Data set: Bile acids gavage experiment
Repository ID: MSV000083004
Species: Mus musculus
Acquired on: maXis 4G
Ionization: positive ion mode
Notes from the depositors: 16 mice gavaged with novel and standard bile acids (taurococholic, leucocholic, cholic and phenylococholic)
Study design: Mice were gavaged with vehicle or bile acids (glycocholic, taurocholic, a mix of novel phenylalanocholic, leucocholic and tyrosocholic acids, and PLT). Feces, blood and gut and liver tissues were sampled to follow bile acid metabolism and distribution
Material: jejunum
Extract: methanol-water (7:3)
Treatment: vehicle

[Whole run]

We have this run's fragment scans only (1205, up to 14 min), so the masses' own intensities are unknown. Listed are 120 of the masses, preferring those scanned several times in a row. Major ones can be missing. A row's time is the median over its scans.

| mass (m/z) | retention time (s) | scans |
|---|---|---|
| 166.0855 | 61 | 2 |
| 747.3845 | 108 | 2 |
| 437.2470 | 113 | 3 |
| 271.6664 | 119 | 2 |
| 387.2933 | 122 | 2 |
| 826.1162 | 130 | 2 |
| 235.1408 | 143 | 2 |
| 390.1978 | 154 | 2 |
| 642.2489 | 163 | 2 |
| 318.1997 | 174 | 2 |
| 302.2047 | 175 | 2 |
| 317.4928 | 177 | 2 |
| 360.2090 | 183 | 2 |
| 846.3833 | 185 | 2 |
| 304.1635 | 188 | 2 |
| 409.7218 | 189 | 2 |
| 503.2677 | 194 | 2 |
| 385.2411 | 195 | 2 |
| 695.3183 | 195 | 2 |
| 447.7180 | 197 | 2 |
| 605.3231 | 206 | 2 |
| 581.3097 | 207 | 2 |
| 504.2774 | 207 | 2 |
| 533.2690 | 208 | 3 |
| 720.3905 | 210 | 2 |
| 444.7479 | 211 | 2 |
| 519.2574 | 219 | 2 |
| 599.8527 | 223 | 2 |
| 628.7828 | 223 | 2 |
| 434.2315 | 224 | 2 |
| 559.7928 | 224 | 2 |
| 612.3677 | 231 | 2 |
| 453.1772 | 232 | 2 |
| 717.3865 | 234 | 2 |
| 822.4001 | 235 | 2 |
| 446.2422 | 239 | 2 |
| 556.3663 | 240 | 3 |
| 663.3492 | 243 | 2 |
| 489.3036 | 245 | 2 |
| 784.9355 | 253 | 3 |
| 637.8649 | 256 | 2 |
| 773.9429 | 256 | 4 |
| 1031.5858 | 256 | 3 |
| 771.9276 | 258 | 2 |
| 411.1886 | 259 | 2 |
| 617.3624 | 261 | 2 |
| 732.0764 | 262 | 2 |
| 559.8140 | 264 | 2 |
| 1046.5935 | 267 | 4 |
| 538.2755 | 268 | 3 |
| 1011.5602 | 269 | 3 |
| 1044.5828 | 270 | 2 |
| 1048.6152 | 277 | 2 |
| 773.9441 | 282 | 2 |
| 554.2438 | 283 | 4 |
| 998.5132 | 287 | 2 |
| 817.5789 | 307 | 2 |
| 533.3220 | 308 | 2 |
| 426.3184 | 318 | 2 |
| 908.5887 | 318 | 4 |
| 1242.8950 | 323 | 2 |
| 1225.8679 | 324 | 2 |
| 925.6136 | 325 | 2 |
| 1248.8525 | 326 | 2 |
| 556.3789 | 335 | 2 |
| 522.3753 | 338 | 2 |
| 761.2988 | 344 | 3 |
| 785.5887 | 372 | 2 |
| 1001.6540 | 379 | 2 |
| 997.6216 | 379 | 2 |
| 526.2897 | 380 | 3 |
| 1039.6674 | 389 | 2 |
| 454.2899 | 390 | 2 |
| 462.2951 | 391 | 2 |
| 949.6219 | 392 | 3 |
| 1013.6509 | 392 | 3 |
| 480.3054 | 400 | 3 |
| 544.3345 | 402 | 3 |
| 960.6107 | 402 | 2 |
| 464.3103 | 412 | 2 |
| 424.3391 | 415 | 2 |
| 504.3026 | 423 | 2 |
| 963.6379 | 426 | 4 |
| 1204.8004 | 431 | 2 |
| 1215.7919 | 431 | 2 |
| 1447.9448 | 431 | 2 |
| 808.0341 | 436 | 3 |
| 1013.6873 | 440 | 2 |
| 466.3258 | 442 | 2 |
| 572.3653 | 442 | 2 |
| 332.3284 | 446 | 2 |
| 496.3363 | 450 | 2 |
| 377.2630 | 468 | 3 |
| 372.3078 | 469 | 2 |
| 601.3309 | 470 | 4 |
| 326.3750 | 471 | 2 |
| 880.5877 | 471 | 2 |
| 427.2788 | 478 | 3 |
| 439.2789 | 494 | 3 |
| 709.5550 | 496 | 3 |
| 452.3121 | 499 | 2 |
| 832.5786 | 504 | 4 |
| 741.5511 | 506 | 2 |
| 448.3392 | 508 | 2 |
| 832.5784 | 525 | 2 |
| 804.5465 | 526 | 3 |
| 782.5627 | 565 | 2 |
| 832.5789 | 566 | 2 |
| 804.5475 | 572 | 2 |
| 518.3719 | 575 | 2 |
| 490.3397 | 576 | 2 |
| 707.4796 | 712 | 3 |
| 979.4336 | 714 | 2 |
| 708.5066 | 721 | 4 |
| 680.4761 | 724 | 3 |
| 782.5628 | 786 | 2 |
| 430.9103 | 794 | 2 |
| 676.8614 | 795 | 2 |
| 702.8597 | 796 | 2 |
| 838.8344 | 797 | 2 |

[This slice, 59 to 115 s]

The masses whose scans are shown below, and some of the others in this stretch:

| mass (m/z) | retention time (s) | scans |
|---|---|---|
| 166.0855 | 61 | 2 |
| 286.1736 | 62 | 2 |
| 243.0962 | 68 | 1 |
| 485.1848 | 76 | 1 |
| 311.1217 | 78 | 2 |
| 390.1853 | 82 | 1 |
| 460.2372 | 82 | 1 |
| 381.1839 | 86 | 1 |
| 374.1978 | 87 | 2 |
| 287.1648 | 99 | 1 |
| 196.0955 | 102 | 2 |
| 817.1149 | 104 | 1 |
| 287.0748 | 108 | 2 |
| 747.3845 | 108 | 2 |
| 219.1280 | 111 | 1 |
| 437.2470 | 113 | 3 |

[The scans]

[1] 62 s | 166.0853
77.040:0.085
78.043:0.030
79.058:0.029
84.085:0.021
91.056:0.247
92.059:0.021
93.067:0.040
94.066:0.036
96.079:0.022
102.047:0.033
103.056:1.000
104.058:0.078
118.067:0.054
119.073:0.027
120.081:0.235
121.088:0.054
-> Tentative composition C9H12NO2+. A better scan would help confirm this.

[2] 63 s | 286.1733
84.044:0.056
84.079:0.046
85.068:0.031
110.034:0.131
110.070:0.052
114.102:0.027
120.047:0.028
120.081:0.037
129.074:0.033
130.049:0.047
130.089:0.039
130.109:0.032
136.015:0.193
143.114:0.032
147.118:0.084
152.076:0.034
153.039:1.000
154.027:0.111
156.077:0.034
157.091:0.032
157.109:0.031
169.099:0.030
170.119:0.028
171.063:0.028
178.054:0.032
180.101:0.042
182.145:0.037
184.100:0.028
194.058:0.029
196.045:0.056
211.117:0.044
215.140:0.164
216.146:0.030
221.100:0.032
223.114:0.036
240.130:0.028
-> Small ions: 84.044 C4H6NO+. No formula scored well. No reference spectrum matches.

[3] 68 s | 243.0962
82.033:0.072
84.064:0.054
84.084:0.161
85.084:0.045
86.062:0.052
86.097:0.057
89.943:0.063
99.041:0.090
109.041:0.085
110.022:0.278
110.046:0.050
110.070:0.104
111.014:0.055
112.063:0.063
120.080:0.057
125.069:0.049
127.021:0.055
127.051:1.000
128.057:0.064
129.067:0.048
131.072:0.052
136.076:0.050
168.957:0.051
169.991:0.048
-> Ion C10H15N2O5+, likely [M+H]+ of C10H14N2O5; structure open.
Possible structures for C10H14N2O5 [M+H]+ (probability):
  Thymidine, Cc1cn(C2CC(O)C(CO)O2)c(=O)[nH]c1=O, p=0.23
  Cc1cn(C2OC(CO)C2CO)c(=O)[nH]c1=O, p=0.07
  Cc1cn(CC2OCC(CO)O2)c(=O)[nH]c1=O, p=0.06
  Cc1cn(C2OCC(CO)C2O)c(=O)[nH]c1=O, p=0.04
  Cc1cn(C2COC(CO)OC2)c(=O)[nH]c1=O, p=0.03
  something else, p=0.57
Assigned peaks:
  86.097: C5H12N+ (C5H3NO5 lost)
  110.046: C2H8NO4+ (C8H7NO lost)
  120.080: C8H10N+ (C2H5NO5 lost)
  127.051: C5H7N2O2+ (C5H8O3 lost)
  129.067: C5H9N2O2+ (C5H6O3 lost)
  136.076: C8H10NO+ (C2H5NO4 lost)

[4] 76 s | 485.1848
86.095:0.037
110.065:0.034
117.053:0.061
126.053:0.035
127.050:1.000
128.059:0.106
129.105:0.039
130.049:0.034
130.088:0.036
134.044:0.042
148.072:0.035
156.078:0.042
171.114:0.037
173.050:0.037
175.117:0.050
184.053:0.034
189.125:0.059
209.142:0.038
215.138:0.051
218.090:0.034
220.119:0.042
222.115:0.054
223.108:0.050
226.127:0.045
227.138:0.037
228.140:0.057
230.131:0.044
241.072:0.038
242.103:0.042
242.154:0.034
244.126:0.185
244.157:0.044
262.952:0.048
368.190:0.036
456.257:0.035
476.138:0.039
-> Tentative composition C20H29N4O10+. A better scan would help confirm this.
Assigned peaks:
  127.050: C5H7N2O2+
  134.044: C4H8NO4+
  215.138: C10H19N2O3+
  223.108: C11H15N2O3+
  242.103: C11H16NO5+

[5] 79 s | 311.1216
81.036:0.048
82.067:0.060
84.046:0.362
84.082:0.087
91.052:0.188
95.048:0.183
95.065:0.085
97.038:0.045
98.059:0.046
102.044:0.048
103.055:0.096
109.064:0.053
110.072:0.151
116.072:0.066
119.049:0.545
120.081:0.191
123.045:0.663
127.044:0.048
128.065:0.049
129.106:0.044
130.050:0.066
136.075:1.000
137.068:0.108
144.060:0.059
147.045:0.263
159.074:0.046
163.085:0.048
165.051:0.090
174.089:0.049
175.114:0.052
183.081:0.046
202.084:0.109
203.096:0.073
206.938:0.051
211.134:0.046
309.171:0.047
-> Likely Glutamyltyrosine, NC(CCC(=O)NC(Cc1ccc(O)cc1)C(=O)O)C(=O)O (C14H18N2O6, [M+H]+).
Possible structures for C14H18N2O6 [M+H]+ (probability):
  Glutamyltyrosine, NC(CCC(=O)NC(Cc1ccc(O)cc1)C(=O)O)C(=O)O, p=0.89
  something else, p=0.11
Assigned peaks:
  95.048: C6H7O+
  103.055: C8H7+
  119.049: C8H7O+ (C6H12N2O5 lost)
  120.081: C8H10N+ phenylalanine immonium
  130.050: C5H8NO3+ (C9H11NO3 lost)
  136.075: C8H10NO+ tyrosine immonium
  165.051: C4H9N2O5+ (C10H10O lost)
  183.081: C13H11O+

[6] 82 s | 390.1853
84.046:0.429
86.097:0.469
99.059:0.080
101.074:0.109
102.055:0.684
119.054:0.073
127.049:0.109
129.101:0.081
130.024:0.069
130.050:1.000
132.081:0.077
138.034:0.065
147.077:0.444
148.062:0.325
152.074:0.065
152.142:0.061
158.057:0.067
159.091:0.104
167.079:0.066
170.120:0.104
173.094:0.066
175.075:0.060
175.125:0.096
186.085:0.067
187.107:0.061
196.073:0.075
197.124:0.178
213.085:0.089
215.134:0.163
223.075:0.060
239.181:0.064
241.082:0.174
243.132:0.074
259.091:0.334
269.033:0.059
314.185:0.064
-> Small ions: 159.091 C10H11N2+, 132.081 C9H10N+, 130.050 C5H8NO3+, 102.055 C4H8NO2+, 86.097 C5H12N+. Often a marker: 86.097 (leucine or isoleucine immonium); isomers are possible. No formula scored well. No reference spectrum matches.

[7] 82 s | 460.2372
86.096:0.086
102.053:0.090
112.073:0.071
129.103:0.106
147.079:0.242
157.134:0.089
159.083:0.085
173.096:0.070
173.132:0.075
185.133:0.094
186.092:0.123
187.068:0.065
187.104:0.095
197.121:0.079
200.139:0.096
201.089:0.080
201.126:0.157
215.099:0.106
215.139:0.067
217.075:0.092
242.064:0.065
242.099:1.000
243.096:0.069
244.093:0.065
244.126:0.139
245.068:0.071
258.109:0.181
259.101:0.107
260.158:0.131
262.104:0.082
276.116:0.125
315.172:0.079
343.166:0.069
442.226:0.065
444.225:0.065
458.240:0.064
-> Tentative composition C19H34N5O8+. The call may need more than this one scan.
Assigned peaks:
  86.096: C5H12N+
  129.103: C6H13N2O+
  147.079: C8H9N3+•
  157.134: C8H17N2O+
  173.096: C12H13O+
  173.132: C13H17+
  185.133: C14H17+
  186.092: C12H12NO+
  200.139: C9H18N3O2+
  201.126: C12H15N3+•
  215.099: C4H15N4O6+
  215.139: C10H19N2O3+
  217.075: C15H9N2+
  243.096: C10H15N2O5+
  244.093: C9H14N3O5+
  244.126: C5H18N5O6+
  262.104: C9H16N3O6+ (C10H18N2O2 lost)
  276.116: C5H18N5O8+ (C14H16 lost)
  315.172: C18H23N2O3+

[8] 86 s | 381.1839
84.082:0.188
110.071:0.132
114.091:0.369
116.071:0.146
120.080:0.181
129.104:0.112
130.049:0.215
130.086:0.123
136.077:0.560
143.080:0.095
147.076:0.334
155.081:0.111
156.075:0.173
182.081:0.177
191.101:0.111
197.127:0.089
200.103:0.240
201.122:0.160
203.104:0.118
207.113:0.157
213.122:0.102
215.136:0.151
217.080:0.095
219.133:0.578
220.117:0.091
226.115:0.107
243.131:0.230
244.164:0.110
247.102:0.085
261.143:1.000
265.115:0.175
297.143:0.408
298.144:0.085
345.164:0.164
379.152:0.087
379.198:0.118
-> Tentative composition C15H29N2O9+. The call may need more than this one scan.
Assigned peaks:
  114.091: C6H12NO+
  116.071: C5H10NO2+
  120.080: C8H10N+
  130.049: C5H8NO3+
  130.086: C6H12NO2+
  147.076: C5H11N2O3+
  155.081: C7H11N2O2+
  182.081: C9H12NO3+
  207.113: C11H15N2O2+
  217.080: C8H13N2O5+ (C7H16O4 lost)
  219.133: C9H19N2O4+ (C6H10O5 lost)
  220.117: C9H18NO5+ (C6H11NO4 lost)
  261.143: C11H21N2O5+ (C4H8O4 lost)
  297.143: C14H21N2O5+
  345.164: C15H25N2O7+ (2 H2O lost)

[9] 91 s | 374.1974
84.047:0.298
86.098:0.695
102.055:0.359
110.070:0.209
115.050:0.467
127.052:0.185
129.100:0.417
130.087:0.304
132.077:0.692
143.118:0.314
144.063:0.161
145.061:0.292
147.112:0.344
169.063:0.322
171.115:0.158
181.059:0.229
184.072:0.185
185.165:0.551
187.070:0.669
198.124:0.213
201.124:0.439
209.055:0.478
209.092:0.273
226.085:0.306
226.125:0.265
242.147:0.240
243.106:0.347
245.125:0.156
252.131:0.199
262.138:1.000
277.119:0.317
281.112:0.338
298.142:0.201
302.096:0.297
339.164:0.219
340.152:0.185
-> Small ions: 147.112 C6H15N2O2+, 145.061 C5H9N2O3+, 143.118 C7H15N2O+, 130.087 C6H12NO2+, 115.050 C4H7N2O2+, 102.055 C4H8NO2+. No formula scored well. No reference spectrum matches.

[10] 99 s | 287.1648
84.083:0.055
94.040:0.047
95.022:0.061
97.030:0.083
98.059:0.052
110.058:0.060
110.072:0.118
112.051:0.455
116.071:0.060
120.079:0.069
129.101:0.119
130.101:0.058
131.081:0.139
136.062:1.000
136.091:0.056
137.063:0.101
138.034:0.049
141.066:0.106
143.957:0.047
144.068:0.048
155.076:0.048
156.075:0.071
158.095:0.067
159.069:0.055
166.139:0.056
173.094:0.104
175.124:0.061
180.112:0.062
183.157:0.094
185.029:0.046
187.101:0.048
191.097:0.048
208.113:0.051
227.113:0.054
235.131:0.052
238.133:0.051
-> No formula scored well. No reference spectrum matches.

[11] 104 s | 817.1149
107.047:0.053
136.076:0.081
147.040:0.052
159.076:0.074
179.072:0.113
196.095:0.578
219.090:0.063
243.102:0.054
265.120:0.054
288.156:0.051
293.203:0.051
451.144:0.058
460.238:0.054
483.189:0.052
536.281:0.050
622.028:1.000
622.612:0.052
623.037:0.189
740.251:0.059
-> Small ions: 159.076 C6H11N2O3+, 136.076 C8H10NO+. No formula scored well. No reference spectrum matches.

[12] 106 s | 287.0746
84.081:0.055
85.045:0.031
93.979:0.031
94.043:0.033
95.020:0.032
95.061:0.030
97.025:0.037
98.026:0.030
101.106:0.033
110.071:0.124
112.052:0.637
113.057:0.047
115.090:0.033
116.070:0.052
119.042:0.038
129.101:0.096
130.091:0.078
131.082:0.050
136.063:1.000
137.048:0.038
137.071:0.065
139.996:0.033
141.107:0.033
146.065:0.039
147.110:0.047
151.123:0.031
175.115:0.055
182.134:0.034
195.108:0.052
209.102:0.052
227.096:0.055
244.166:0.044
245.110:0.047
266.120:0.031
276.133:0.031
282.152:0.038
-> Small ions: 137.071 C7H9N2O+, 116.070 C5H10NO2+, 110.071 C5H8N3+, 84.081 C5H10N+. No formula scored well. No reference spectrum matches.

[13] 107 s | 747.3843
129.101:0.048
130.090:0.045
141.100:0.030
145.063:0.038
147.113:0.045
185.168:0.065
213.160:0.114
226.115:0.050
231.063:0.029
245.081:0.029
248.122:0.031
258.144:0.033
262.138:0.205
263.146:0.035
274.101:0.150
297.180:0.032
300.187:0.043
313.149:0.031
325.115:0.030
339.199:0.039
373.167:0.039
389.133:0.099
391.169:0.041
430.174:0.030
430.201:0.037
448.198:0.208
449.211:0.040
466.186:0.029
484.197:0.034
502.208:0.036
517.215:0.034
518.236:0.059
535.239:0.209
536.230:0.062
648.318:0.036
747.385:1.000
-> Ion C31H55N8O13+, likely [M+H]+ of C31H54N8O13; structure open. A better scan would help confirm this.
Possible structures for C31H54N8O13 [M+H]+ (probability):
  CC(C)CC(NC(=O)C(N)C(C)C)C(=O)NC(CO)C(=O)NCC(=O)NC(CCC(=O)O)C(=O)NC(CC(=O)O)C(=O)NC(CCCCN)C(=O)O, p=0.28
  CCC(C)C(NC(=O)C(N)C(C)C)C(=O)NC(CO)C(=O)NCC(=O)NC(CCC(=O)O)C(=O)NC(CC(=O)O)C(=O)NC(CCCCN)C(=O)O (in silico), p=0.06
  CC(C)CC(NC(=O)C(N)C(C)C)C(=O)NC(CO)C(=O)NC(C)C(=O)NC(CC(=O)O)C(=O)NC(CC(=O)O)C(=O)NC(CCCCN)C(=O)O, p=0.03
  something else, p=0.63
Assigned peaks:
  145.063: C8H7N3+•
  147.113: C6H15N2O2+
  213.160: C11H21N2O2+
  226.115: C5H16N5O5+
  231.063: C9H7N6O2+
  258.144: C11H20N3O4+
  263.146: C8H19N6O4+
  297.180: C15H25N2O4+
  300.187: C9H26N5O6+
  313.149: C12H25O9+
  339.199: C11H27N6O6+
  484.197: C15H30N7O11+
  502.208: C15H32N7O12+
  517.215: C21H33N4O11+
  518.236: C22H36N3O11+
  535.239: C24H39O13+
  648.318: C26H46N7O12+ (C5H9NO lost)
  747.385: C31H55N8O13+ (precursor)

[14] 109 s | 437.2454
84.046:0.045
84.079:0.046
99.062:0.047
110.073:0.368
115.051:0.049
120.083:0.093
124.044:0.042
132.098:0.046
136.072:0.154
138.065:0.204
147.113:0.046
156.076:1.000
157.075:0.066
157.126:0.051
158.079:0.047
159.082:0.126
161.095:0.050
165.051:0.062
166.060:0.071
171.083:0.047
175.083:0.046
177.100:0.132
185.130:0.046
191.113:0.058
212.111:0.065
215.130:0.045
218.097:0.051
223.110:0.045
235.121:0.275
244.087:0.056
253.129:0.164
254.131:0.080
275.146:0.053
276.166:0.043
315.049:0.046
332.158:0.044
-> Tentative composition C20H33N6O5+. A better scan would help confirm this.
Assigned peaks:
  136.072: C3H10N3O3+
  147.113: C6H15N2O2+
  156.076: C6H10N3O2+
  166.060: C7H8N3O2+
  175.083: C5H11N4O3+
  191.113: C6H15N4O3+
  218.097: C16H12N+
  235.121: C13H17NO3+•
  253.129: C11H17N4O3+ (C9H16N2O2 lost)
  275.146: C9H19N6O4+ (C11H14O lost)
  276.166: C10H22N5O4+ (C10H11NO lost)

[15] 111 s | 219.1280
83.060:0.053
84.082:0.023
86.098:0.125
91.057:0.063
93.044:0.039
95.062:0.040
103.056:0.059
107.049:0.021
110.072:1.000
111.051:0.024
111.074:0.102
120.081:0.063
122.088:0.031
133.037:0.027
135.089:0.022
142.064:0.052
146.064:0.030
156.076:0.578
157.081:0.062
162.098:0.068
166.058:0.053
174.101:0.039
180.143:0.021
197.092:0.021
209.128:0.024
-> Small ions: 83.060 C4H7N2+. No formula scored well. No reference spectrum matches.

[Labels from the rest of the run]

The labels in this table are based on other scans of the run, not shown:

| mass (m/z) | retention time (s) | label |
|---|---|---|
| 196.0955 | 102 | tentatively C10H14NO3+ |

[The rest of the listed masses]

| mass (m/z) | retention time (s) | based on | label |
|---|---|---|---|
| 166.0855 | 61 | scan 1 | tentatively C9H12NO2+ |
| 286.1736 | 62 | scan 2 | not assigned |
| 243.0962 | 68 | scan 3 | probably C10H14N2O5 [M+H]+ |
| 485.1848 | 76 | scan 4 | tentatively C20H29N4O10+ |
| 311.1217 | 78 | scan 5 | likely Glutamyltyrosine, C14H18N2O6 [M+H]+ |
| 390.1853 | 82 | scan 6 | not assigned |
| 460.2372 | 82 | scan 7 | tentatively C19H34N5O8+ |
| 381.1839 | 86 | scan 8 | tentatively C15H29N2O9+ |
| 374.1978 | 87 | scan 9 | not assigned |
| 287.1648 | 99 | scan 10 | not assigned |
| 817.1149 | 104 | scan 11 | not assigned |
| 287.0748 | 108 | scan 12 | not assigned |
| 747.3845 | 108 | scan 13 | probably C31H54N8O13 [M+H]+ |
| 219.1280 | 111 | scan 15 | not assigned |
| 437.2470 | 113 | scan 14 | tentatively C20H33N6O5+ |